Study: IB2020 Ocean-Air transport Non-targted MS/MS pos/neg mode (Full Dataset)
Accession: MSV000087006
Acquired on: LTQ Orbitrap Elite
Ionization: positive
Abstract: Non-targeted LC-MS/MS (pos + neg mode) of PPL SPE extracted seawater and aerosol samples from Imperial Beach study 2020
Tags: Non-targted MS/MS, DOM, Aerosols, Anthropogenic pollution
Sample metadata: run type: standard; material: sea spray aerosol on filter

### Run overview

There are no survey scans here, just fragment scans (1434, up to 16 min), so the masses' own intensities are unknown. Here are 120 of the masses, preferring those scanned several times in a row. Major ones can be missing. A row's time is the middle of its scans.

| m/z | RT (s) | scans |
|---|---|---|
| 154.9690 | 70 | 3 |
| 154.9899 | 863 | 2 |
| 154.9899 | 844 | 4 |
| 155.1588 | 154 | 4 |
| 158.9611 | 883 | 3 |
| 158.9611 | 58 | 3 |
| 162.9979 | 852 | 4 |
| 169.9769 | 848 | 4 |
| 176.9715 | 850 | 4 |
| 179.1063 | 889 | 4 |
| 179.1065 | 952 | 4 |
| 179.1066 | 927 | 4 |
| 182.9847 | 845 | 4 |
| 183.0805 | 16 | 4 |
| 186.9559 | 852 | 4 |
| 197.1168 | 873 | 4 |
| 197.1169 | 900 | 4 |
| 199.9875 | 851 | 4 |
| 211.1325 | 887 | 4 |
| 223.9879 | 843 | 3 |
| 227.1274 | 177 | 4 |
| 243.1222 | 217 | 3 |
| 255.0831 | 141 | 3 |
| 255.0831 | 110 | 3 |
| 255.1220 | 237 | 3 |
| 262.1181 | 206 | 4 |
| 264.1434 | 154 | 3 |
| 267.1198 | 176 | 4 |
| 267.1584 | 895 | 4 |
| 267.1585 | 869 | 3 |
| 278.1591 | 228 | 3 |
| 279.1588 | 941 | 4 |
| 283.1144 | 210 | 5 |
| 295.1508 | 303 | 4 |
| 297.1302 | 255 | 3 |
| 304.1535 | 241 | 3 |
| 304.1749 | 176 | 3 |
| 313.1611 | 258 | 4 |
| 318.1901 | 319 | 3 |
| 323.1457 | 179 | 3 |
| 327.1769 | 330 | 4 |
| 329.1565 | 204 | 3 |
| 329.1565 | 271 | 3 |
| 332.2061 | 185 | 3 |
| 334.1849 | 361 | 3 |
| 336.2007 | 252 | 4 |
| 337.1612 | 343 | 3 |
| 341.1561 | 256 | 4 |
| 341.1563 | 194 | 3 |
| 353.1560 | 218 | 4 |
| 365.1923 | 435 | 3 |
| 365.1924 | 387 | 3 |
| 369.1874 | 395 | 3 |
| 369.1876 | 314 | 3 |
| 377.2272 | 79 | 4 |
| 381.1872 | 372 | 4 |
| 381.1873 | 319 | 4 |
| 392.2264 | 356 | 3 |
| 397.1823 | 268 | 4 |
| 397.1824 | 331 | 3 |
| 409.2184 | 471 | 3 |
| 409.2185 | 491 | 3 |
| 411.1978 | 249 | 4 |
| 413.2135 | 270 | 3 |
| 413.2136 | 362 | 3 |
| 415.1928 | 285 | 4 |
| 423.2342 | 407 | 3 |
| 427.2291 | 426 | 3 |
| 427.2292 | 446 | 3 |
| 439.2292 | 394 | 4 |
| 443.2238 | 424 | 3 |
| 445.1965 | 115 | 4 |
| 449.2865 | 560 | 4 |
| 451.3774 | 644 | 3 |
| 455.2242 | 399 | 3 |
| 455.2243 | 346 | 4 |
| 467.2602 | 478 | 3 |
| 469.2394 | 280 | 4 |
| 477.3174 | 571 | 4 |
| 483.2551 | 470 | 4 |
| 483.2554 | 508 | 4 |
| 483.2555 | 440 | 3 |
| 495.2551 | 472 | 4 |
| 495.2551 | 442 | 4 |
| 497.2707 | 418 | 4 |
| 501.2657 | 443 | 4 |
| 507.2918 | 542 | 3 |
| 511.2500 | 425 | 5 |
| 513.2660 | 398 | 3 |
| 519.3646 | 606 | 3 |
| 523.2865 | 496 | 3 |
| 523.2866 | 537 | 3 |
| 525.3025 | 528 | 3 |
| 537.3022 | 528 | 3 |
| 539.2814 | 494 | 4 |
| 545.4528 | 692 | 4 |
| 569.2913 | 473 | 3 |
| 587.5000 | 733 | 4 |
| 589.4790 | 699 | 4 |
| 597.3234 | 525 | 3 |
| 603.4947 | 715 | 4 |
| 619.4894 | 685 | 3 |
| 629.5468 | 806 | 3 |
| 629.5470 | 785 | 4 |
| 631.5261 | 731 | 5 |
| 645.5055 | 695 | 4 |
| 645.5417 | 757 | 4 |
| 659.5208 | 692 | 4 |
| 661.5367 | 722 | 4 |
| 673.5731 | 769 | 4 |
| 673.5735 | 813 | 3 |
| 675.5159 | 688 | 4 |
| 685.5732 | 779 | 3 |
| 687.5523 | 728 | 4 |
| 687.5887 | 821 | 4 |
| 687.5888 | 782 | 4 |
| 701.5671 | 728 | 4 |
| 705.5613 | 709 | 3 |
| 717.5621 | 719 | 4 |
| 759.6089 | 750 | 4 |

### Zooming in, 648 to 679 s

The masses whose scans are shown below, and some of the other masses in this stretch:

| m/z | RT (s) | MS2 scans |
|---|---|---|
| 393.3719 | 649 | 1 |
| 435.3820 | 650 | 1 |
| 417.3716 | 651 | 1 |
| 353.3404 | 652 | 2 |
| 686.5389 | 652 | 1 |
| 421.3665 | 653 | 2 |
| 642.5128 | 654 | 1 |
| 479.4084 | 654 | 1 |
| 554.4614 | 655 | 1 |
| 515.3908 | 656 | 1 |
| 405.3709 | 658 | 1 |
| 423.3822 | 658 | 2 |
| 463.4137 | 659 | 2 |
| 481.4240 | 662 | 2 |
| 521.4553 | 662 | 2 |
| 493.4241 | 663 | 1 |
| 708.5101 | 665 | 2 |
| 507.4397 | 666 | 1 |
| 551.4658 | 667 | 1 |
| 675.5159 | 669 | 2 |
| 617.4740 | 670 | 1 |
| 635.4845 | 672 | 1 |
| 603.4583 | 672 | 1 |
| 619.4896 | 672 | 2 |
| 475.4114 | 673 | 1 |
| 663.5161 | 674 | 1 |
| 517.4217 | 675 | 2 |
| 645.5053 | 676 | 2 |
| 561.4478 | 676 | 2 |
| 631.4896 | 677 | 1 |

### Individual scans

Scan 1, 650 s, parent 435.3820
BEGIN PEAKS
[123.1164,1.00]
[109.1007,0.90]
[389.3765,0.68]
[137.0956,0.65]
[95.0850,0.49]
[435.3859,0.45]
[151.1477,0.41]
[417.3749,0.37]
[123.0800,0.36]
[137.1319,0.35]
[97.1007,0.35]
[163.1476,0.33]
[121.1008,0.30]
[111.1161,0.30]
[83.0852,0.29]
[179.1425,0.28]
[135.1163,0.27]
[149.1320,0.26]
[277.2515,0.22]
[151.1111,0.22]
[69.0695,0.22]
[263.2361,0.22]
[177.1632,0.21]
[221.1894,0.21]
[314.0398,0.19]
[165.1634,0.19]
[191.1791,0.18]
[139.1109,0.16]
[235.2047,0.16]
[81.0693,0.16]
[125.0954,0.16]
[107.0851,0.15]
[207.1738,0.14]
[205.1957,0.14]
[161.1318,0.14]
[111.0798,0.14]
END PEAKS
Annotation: Composition C28H51O3+; not identified further. Confidence 0.99.
Peak formulas, by exact mass: m/z 69.0695 C5H9+; m/z 81.0693 C6H9+; m/z 83.0852 C6H11+; m/z 95.0850 C7H11+; m/z 97.1007 C7H13+; m/z 107.0851 C8H11+; m/z 109.1007 C8H13+; m/z 111.0798 C7H11O+; m/z 111.1161 C8H15+; m/z 121.1008 C9H13+; m/z 123.1164 C9H15+; m/z 125.0954 C8H13O+; m/z 135.1163 C10H15+; m/z 137.0956 C9H13O+; m/z 137.1319 C10H17+; m/z 139.1109 C9H15O+; m/z 149.1320 C11H17+; m/z 151.1111 C10H15O+; m/z 151.1477 C11H19+; m/z 161.1318 C12H17+; m/z 163.1476 C12H19+; m/z 165.1634 C12H21+; m/z 177.1632 C13H21+; m/z 179.1425 C12H19O+; m/z 191.1791 C14H23+; m/z 205.1957 C15H25+; m/z 207.1738 C14H23O+; m/z 221.1894 C15H25O+; m/z 235.2047 C16H27O+; m/z 263.2361 C18H31O+ loss of C10H20O2; m/z 277.2515 C19H33O+ loss of C9H18O2; m/z 389.3765 C27H49O+ loss of CH2O2; m/z 435.3859 C28H51O3+ precursor

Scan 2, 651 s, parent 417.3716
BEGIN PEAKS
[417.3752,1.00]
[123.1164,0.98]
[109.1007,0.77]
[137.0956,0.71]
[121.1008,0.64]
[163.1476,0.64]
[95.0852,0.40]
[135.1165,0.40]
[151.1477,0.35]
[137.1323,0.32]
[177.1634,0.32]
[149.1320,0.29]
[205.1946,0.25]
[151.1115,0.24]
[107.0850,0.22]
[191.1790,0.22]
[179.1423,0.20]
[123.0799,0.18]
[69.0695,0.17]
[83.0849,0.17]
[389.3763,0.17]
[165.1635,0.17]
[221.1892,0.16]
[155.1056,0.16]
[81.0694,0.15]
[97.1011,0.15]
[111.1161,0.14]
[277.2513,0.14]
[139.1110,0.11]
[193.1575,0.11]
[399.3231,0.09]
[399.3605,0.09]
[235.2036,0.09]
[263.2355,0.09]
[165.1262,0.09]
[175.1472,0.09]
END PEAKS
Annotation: Composition C28H49O2+; not identified further. Confidence 0.97.
Peak formulas, by exact mass: m/z 69.0695 C5H9+; m/z 81.0694 C6H9+; m/z 83.0849 C6H11+; m/z 95.0852 C7H11+; m/z 97.1011 C7H13+; m/z 107.0850 C8H11+; m/z 109.1007 C8H13+; m/z 111.1161 C8H15+; m/z 121.1008 C9H13+; m/z 123.1164 C9H15+; m/z 135.1165 C10H15+; m/z 137.0956 C9H13O+; m/z 137.1323 C10H17+; m/z 139.1110 C9H15O+; m/z 149.1320 C11H17+; m/z 151.1115 C10H15O+; m/z 151.1477 C11H19+; m/z 155.1056 C9H15O2+; m/z 163.1476 C12H19+; m/z 165.1262 C11H17O+; m/z 165.1635 C12H21+; m/z 175.1472 C13H19+; m/z 177.1634 C13H21+; m/z 179.1423 C12H19O+; m/z 191.1790 C14H23+; m/z 193.1575 C13H21O+; m/z 205.1946 C15H25+; m/z 221.1892 C15H25O+ loss of C13H24O; m/z 235.2036 C16H27O+ loss of C12H22O; m/z 263.2355 C18H31O+ loss of C10H18O; m/z 277.2513 C19H33O+ loss of C9H16O; m/z 389.3763 C27H49O+ loss of CO; m/z 399.3605 C28H47O+ loss of H2O; m/z 417.3752 C28H49O2+ precursor

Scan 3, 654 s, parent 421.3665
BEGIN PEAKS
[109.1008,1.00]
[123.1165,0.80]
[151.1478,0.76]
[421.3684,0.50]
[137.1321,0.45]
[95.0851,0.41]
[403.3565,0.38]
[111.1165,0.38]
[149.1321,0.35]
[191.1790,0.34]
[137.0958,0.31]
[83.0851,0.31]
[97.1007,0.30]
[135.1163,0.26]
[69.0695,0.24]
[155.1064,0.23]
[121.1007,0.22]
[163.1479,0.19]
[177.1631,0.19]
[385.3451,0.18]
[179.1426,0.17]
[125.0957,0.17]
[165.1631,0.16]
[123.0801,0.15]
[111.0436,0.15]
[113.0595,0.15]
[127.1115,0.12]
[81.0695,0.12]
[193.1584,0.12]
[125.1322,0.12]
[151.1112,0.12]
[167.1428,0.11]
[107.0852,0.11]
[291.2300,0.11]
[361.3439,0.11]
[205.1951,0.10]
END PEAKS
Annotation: Composition C27H49O3+; not identified further. Confidence 0.95.
Peak formulas, by exact mass: m/z 69.0695 C5H9+; m/z 81.0695 C6H9+; m/z 83.0851 C6H11+; m/z 95.0851 C7H11+; m/z 97.1007 C7H13+; m/z 107.0852 C8H11+; m/z 109.1008 C8H13+; m/z 111.0436 C6H7O2+; m/z 111.1165 C8H15+; m/z 113.0595 C6H9O2+; m/z 121.1007 C9H13+; m/z 123.1165 C9H15+; m/z 125.0957 C8H13O+; m/z 125.1322 C9H17+; m/z 127.1115 C8H15O+; m/z 135.1163 C10H15+; m/z 137.0958 C9H13O+; m/z 137.1321 C10H17+; m/z 149.1321 C11H17+; m/z 151.1112 C10H15O+; m/z 151.1478 C11H19+; m/z 155.1064 C9H15O2+; m/z 163.1479 C12H19+; m/z 165.1631 C12H21+; m/z 167.1428 C11H19O+; m/z 177.1631 C13H21+; m/z 179.1426 C12H19O+; m/z 191.1790 C14H23+; m/z 193.1584 C13H21O+; m/z 205.1951 C15H25+; m/z 291.2300 C19H31O2+ loss of C8H18O; m/z 361.3439 C25H45O+ loss of C2H4O2; m/z 385.3451 C27H45O+ loss of 2 H2O; m/z 403.3565 C27H47O2+ loss of H2O; m/z 421.3684 C27H49O3+ precursor

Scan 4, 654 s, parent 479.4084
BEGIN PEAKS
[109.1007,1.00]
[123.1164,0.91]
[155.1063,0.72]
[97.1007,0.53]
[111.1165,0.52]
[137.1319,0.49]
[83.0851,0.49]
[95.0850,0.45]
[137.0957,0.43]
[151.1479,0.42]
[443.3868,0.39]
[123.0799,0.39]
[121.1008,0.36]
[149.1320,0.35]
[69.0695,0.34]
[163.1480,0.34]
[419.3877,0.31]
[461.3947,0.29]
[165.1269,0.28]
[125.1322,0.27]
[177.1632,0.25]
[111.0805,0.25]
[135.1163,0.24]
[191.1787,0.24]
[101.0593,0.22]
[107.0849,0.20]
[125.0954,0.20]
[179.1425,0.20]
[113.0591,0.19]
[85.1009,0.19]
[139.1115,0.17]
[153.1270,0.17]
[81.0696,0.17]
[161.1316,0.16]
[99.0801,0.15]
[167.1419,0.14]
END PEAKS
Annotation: C30H55O4+; most likely C30H54O4 as [M+H]+. No structure assigned. Confidence 0.85.
Peak formulas, by exact mass: m/z 69.0695 C5H9+; m/z 81.0696 C6H9+; m/z 83.0851 C6H11+; m/z 85.1009 C6H13+; m/z 95.0850 C7H11+; m/z 97.1007 C7H13+; m/z 99.0801 C6H11O+; m/z 101.0593 C5H9O2+; m/z 107.0849 C8H11+; m/z 109.1007 C8H13+; m/z 111.0805 C7H11O+; m/z 111.1165 C8H15+; m/z 113.0591 C6H9O2+; m/z 121.1008 C9H13+; m/z 123.1164 C9H15+; m/z 125.0954 C8H13O+; m/z 125.1322 C9H17+; m/z 135.1163 C10H15+; m/z 137.0957 C9H13O+; m/z 137.1319 C10H17+; m/z 139.1115 C9H15O+; m/z 149.1320 C11H17+; m/z 151.1479 C11H19+; m/z 153.1270 C10H17O+; m/z 155.1063 C9H15O2+; m/z 161.1316 C12H17+; m/z 163.1480 C12H19+; m/z 165.1269 C11H17O+; m/z 167.1419 C11H19O+; m/z 177.1632 C13H21+; m/z 179.1425 C12H19O+; m/z 191.1787 C14H23+; m/z 419.3877 C28H51O2+ loss of C2H4O2; m/z 443.3868 C30H51O2+ loss of 2 H2O; m/z 461.3947 C30H53O3+ loss of H2O

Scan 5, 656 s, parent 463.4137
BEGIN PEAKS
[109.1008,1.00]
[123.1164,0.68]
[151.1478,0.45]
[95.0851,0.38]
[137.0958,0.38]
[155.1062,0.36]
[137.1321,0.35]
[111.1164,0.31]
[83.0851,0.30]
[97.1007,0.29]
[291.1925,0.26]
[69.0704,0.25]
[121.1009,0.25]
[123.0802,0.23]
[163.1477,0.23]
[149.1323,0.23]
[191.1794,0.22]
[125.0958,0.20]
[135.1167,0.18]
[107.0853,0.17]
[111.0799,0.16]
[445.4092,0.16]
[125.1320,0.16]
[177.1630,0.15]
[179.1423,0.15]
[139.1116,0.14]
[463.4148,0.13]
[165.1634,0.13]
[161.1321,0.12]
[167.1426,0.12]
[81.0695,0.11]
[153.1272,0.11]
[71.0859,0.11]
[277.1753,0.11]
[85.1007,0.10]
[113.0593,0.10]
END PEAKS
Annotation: Best ion formula, uncertain: C30H55O3+. Confidence 0.88.
Peak formulas, by exact mass: m/z 69.0704 C5H9+; m/z 71.0859 C5H11+; m/z 81.0695 C6H9+; m/z 83.0851 C6H11+; m/z 85.1007 C6H13+; m/z 95.0851 C7H11+; m/z 97.1007 C7H13+; m/z 107.0853 C8H11+; m/z 109.1008 C8H13+; m/z 111.0799 C7H11O+; m/z 111.1164 C8H15+; m/z 113.0593 C6H9O2+; m/z 121.1009 C9H13+; m/z 123.1164 C9H15+; m/z 125.0958 C8H13O+; m/z 125.1320 C9H17+; m/z 135.1167 C10H15+; m/z 137.0958 C9H13O+; m/z 137.1321 C10H17+; m/z 139.1116 C9H15O+; m/z 149.1323 C11H17+; m/z 151.1478 C11H19+; m/z 153.1272 C10H17O+; m/z 155.1062 C9H15O2+; m/z 161.1321 C12H17+; m/z 163.1477 C12H19+; m/z 165.1634 C12H21+; m/z 167.1426 C11H19O+; m/z 177.1630 C13H21+; m/z 179.1423 C12H19O+; m/z 191.1794 C14H23+; m/z 463.4148 C30H55O3+ precursor

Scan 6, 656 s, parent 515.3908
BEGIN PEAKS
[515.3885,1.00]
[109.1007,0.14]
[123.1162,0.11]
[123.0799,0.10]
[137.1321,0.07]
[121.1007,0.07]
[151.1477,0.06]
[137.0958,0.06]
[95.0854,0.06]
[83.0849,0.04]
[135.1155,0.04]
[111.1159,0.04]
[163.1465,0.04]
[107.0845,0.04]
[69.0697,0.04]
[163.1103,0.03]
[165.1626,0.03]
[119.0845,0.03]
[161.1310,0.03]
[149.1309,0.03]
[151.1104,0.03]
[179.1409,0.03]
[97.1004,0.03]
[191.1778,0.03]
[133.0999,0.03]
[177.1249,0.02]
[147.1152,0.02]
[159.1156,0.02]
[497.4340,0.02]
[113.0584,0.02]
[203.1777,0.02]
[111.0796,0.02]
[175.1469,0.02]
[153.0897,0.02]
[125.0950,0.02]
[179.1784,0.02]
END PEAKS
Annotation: C27H56NaO7+; most likely C27H56O7 as [M+Na]+. No structure assigned. Another ion of the same compound would help confirm this. Confidence 0.89.
Peak formulas, by exact mass: m/z 69.0697 C5H9+; m/z 83.0849 C6H11+; m/z 95.0854 C7H11+; m/z 97.1004 C7H13+; m/z 107.0845 C8H11+; m/z 109.1007 C8H13+; m/z 111.0796 C7H11O+; m/z 111.1159 C8H15+; m/z 113.0584 C6H9O2+; m/z 119.0845 C9H11+; m/z 121.1007 C9H13+; m/z 123.1162 C9H15+; m/z 125.0950 C8H13O+; m/z 133.0999 C10H13+; m/z 135.1155 C10H15+; m/z 137.0958 C9H13O+; m/z 137.1321 C10H17+; m/z 149.1309 C11H17+; m/z 151.1104 C10H15O+; m/z 151.1477 C11H19+; m/z 153.0897 C9H13O2+; m/z 159.1156 C12H15+; m/z 161.1310 C12H17+; m/z 163.1103 C11H15O+; m/z 165.1626 C12H21+; m/z 175.1469 C13H19+; m/z 179.1409 C10H20NaO+; m/z 179.1784 C13H23+; m/z 515.3885 C27H56NaO7+ precursor

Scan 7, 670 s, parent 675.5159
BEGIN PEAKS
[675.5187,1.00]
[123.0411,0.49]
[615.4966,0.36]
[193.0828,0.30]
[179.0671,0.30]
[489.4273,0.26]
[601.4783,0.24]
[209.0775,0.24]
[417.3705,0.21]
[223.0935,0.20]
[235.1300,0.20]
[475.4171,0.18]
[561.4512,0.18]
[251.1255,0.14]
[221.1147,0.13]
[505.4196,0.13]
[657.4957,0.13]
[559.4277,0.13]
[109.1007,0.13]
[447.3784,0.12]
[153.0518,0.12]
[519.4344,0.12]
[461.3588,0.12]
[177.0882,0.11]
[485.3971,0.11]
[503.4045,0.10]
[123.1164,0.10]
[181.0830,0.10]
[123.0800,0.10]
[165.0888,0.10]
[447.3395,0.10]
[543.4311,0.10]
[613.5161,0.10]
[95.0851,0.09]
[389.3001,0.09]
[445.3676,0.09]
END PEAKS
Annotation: Precursor loses C2H4O2 to 615.4966. Fragments with one fitting formula: 123.1164 C9H15+, 109.1007 C8H13+, 95.0851 C7H11+. Tentative formulas, best first: C39H72NaO7+ 0.13. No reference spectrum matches.

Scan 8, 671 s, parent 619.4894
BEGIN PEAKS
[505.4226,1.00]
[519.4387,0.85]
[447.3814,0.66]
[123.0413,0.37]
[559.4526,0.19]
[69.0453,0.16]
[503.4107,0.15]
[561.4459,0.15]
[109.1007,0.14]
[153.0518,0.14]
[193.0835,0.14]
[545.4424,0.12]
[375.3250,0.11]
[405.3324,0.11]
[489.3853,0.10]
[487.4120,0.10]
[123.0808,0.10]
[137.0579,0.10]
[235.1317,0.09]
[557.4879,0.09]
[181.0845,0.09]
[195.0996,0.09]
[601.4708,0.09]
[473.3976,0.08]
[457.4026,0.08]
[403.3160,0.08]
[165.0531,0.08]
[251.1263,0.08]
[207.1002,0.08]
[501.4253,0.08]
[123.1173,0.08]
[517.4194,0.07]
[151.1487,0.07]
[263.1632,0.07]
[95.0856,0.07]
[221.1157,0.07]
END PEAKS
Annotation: Fragments with one fitting formula: 151.1487 C11H19+, 123.1173 C9H15+, 109.1007 C8H13+, 95.0856 C7H11+, 69.0453 C3H5N2+. No confident formula. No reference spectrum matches.

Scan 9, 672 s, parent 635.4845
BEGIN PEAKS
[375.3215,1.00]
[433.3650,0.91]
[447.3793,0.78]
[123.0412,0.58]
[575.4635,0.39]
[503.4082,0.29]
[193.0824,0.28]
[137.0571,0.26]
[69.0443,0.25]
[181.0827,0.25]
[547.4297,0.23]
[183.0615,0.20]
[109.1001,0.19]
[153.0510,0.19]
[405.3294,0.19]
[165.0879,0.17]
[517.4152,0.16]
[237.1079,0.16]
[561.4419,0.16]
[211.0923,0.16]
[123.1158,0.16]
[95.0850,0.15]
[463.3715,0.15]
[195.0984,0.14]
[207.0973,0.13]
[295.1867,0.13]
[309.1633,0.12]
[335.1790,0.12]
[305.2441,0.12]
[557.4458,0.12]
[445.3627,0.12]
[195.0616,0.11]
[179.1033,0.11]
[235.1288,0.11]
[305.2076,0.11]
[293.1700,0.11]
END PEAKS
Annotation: Best ion formula, uncertain: C36H68NaO7+. Another ion of the same compound would help confirm this. Confidence 0.89.
Peak formulas, by exact mass: m/z 95.0850 C7H11+; m/z 109.1001 C8H13+; m/z 123.1158 C9H15+; m/z 137.0571 C6H10NaO2+; m/z 153.0510 C6H10NaO3+; m/z 165.0879 C8H14NaO2+; m/z 179.1033 C9H16NaO2+; m/z 181.0827 C8H14NaO3+; m/z 183.0615 C7H12NaO4+; m/z 193.0824 C9H14NaO3+; m/z 195.0616 C8H12NaO4+; m/z 195.0984 C9H16NaO3+; m/z 207.0973 C10H16NaO3+; m/z 211.0923 C9H16NaO4+; m/z 235.1288 C12H20NaO3+; m/z 237.1079 C11H18NaO4+; m/z 293.1700 C15H26NaO4+; m/z 295.1867 C15H28NaO4+; m/z 305.2076 C17H30NaO3+; m/z 305.2441 C18H34NaO2+; m/z 375.3215 C23H44NaO2+; m/z 445.3627 C27H50NaO3+ loss of C9H18O4; m/z 463.3715 C27H52NaO4+ loss of C9H16O3; m/z 503.4082 C30H56NaO4+ loss of C6H12O3; m/z 547.4297 C32H60NaO5+ loss of C4H8O2; m/z 575.4635 C34H64NaO5+ loss of C2H4O2

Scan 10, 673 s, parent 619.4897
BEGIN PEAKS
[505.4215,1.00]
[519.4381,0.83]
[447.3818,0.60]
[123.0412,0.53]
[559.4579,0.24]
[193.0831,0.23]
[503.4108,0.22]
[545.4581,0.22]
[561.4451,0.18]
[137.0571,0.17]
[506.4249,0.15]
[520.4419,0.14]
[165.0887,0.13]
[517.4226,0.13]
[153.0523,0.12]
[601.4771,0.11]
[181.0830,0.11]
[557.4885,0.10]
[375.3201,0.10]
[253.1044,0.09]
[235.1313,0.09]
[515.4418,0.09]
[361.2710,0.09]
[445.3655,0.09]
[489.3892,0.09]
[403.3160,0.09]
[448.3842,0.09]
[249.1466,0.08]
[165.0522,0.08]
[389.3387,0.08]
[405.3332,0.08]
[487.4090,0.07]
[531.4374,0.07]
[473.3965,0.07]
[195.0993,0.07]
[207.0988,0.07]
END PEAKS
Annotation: Precursor loses H2O to 601.4771. No confident formula. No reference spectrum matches.

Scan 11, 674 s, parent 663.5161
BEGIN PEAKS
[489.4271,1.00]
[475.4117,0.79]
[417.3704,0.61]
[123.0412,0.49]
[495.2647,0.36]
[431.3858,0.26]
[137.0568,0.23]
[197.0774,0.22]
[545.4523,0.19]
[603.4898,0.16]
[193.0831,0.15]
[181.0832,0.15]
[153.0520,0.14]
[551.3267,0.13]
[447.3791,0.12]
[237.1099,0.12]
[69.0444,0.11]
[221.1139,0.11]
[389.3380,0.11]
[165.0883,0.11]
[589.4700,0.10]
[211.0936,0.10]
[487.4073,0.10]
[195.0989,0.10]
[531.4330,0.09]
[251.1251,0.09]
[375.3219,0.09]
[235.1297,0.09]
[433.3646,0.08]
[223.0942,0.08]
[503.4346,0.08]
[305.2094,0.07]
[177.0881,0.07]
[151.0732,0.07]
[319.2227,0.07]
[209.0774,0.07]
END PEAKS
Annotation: Best ion formula, uncertain: C38H72NaO7+. Another ion of the same compound would help confirm this. Confidence 0.66.
Peak formulas, by exact mass: m/z 137.0568 C6H10NaO2+; m/z 151.0732 C7H12NaO2+; m/z 153.0520 C6H10NaO3+; m/z 165.0883 C8H14NaO2+; m/z 177.0881 C9H14NaO2+; m/z 181.0832 C8H14NaO3+; m/z 193.0831 C9H14NaO3+; m/z 195.0989 C9H16NaO3+; m/z 197.0774 C8H14NaO4+; m/z 209.0774 C9H14NaO4+; m/z 211.0936 C9H16NaO4+; m/z 221.1139 C11H18NaO3+; m/z 235.1297 C12H20NaO3+; m/z 251.1251 C12H20NaO4+; m/z 319.2227 C18H32NaO3+; m/z 375.3219 C23H44NaO2+; m/z 487.4073 C30H56NaO3+ loss of C8H16O4; m/z 531.4330 C32H60NaO4+ loss of C6H12O3; m/z 603.4898 C36H68NaO5+ loss of C2H4O2

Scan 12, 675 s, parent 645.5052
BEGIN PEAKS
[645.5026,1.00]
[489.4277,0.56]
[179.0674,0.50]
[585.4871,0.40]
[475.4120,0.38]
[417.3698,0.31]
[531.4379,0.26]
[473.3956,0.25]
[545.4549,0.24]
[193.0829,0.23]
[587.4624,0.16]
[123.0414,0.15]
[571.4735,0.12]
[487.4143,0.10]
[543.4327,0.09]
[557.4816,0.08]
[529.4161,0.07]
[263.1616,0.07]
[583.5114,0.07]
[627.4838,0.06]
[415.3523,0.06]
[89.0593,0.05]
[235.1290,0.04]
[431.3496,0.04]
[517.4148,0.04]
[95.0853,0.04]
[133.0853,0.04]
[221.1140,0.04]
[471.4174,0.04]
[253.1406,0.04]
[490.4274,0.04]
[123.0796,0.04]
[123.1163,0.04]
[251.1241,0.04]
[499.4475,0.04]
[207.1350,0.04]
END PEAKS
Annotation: Best ion formula, uncertain: C38H70NaO6+. Confidence 0.72.
Peak formulas, by exact mass: m/z 95.0853 C7H11+; m/z 123.1163 C9H15+; m/z 179.0674 C8H12NaO3+; m/z 193.0829 C9H14NaO3+; m/z 207.1350 C11H20NaO2+; m/z 221.1140 C11H18NaO3+; m/z 235.1290 C12H20NaO3+; m/z 251.1241 C12H20NaO4+; m/z 253.1406 C12H22NaO4+; m/z 415.3523 C26H48NaO2+; m/z 499.4475 C32H60NaO2+ loss of C6H10O4; m/z 571.4735 C37H63O4+; m/z 645.5026 C38H70NaO6+ precursor

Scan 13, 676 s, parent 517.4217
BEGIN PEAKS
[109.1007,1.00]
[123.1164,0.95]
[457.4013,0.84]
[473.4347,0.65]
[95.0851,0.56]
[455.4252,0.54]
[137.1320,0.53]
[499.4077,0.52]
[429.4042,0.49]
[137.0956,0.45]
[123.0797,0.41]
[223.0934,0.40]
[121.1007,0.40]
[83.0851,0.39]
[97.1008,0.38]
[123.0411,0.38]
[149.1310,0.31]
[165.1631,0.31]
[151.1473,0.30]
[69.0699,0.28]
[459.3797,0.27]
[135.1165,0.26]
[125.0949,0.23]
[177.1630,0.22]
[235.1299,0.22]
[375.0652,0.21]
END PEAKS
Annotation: Precursor loses C2H4O2 to 457.4013. Tentative formulas, best first: C33H57O4+ 0.74; C31H58NaO4+ 0.19. If C33H57O4+: fragments: 473.4347 C32H57O2+, 459.3797 C30H51O3+, 457.4013 C31H53O2+, 455.4252 C32H55O+, 177.1630 C13H21+, 165.1631 C12H21+, 151.1473 C11H19+, 149.1310 C11H17+, 137.1320 C10H17+, 137.0956 C9H13O+, 135.1165 C10H15+, 125.0949 C8H13O+, 123.1164 C9H15+, 121.1007 C9H13+, 109.1007 C8H13+, 97.1008 C7H13+, 95.0851 C7H11+, 83.0851 C6H11+, 69.0699 C5H9+. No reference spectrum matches.

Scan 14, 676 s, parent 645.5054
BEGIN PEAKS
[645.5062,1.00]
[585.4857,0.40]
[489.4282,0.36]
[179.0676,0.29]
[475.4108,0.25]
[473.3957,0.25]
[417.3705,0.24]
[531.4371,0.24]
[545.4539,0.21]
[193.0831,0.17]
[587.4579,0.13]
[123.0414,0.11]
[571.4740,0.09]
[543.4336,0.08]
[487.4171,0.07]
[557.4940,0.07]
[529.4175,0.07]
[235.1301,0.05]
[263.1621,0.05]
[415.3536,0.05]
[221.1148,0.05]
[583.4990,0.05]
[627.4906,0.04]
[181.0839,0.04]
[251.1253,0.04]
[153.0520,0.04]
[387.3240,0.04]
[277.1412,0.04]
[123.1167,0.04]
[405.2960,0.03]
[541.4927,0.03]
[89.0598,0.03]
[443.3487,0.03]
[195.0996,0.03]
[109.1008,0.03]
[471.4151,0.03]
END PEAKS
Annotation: Best ion formula, uncertain: C38H70NaO6+. Confidence 0.72.
Peak formulas, by exact mass: m/z 109.1008 C8H13+; m/z 123.1167 C9H15+; m/z 153.0520 C6H10NaO3+; m/z 179.0676 C8H12NaO3+; m/z 181.0839 C8H14NaO3+; m/z 193.0831 C9H14NaO3+; m/z 221.1148 C11H18NaO3+; m/z 235.1301 C12H20NaO3+; m/z 443.3487 C27H48NaO3+; m/z 487.4171 C32H55O3+; m/z 529.4175 C32H58NaO4+ loss of C6H12O2; m/z 543.4336 C33H60NaO4+ loss of C5H10O2; m/z 557.4940 C37H65O3+; m/z 571.4740 C37H63O4+; m/z 627.4906 C38H68NaO5+ loss of H2O; m/z 645.5062 C38H70NaO6+ precursor

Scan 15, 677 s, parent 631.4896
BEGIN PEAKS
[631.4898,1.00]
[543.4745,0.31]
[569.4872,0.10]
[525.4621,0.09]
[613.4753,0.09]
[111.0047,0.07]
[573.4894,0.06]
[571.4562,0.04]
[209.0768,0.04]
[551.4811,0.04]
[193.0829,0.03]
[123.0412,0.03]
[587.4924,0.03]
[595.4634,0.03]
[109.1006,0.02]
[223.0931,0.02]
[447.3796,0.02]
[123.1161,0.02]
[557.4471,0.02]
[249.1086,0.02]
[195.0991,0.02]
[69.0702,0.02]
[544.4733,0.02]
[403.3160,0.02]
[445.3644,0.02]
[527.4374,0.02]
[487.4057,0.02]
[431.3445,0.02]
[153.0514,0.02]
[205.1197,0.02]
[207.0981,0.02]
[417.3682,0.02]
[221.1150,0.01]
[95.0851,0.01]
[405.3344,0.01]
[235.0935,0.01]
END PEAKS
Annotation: C37H68NaO6+; most likely C37H68O6 as [M+Na]+. No structure assigned. Confidence 0.78.
Peak formulas, by exact mass: m/z 69.0702 C5H9+; m/z 95.0851 C7H11+; m/z 109.1006 C8H13+; m/z 111.0047 C3H4NaO3+; m/z 123.1161 C9H15+; m/z 153.0514 C6H10NaO3+; m/z 193.0829 C9H14NaO3+; m/z 195.0991 C9H16NaO3+; m/z 205.1197 C11H18NaO2+; m/z 207.0981 C10H16NaO3+; m/z 209.0768 C9H14NaO4+; m/z 223.0931 C10H16NaO4+; m/z 235.0935 C11H16NaO4+; m/z 249.1086 C12H18NaO4+; m/z 403.3160 C24H44NaO3+; m/z 417.3682 C26H50NaO2+; m/z 551.4811 C36H64NaO2+ loss of CH4O4; m/z 569.4872 C36H66NaO3+ loss of CH2O3; m/z 573.4894 C37H65O4+; m/z 613.4753 C37H66NaO5+ loss of H2O; m/z 631.4898 C37H68NaO6+ precursor

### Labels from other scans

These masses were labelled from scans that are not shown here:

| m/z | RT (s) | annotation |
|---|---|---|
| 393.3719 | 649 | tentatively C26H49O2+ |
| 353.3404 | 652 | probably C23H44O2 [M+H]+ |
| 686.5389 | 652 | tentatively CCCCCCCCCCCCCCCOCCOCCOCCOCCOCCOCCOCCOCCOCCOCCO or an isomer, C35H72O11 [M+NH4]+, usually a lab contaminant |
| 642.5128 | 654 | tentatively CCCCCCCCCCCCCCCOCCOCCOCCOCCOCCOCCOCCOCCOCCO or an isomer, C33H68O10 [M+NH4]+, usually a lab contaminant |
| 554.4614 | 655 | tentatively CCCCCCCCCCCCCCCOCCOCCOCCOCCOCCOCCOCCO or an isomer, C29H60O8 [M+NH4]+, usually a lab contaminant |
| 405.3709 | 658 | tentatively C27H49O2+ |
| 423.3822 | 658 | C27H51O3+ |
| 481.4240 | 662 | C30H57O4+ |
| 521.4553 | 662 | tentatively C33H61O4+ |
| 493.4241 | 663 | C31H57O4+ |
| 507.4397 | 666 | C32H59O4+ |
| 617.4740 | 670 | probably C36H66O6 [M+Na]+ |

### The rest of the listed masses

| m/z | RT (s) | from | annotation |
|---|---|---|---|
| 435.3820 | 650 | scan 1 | C28H51O3+ |
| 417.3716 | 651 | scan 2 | C28H49O2+ |
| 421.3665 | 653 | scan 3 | C27H49O3+ |
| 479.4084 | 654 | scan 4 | probably C30H54O4 [M+H]+ |
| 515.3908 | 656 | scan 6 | probably C27H56O7 [M+Na]+ |
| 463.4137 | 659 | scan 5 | tentatively C30H55O3+ |
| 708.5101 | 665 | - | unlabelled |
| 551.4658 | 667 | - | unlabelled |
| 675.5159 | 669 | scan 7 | unlabelled |
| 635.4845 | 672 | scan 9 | tentatively C36H68NaO7+ |
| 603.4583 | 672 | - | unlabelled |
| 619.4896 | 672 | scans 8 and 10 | unlabelled |
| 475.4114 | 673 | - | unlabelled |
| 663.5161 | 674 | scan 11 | tentatively C38H72NaO7+ |
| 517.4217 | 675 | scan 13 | unlabelled |
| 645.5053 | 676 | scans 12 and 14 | tentatively C38H70NaO6+ |
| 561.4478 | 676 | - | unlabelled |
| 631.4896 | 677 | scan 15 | probably C37H68O6 [M+Na]+ |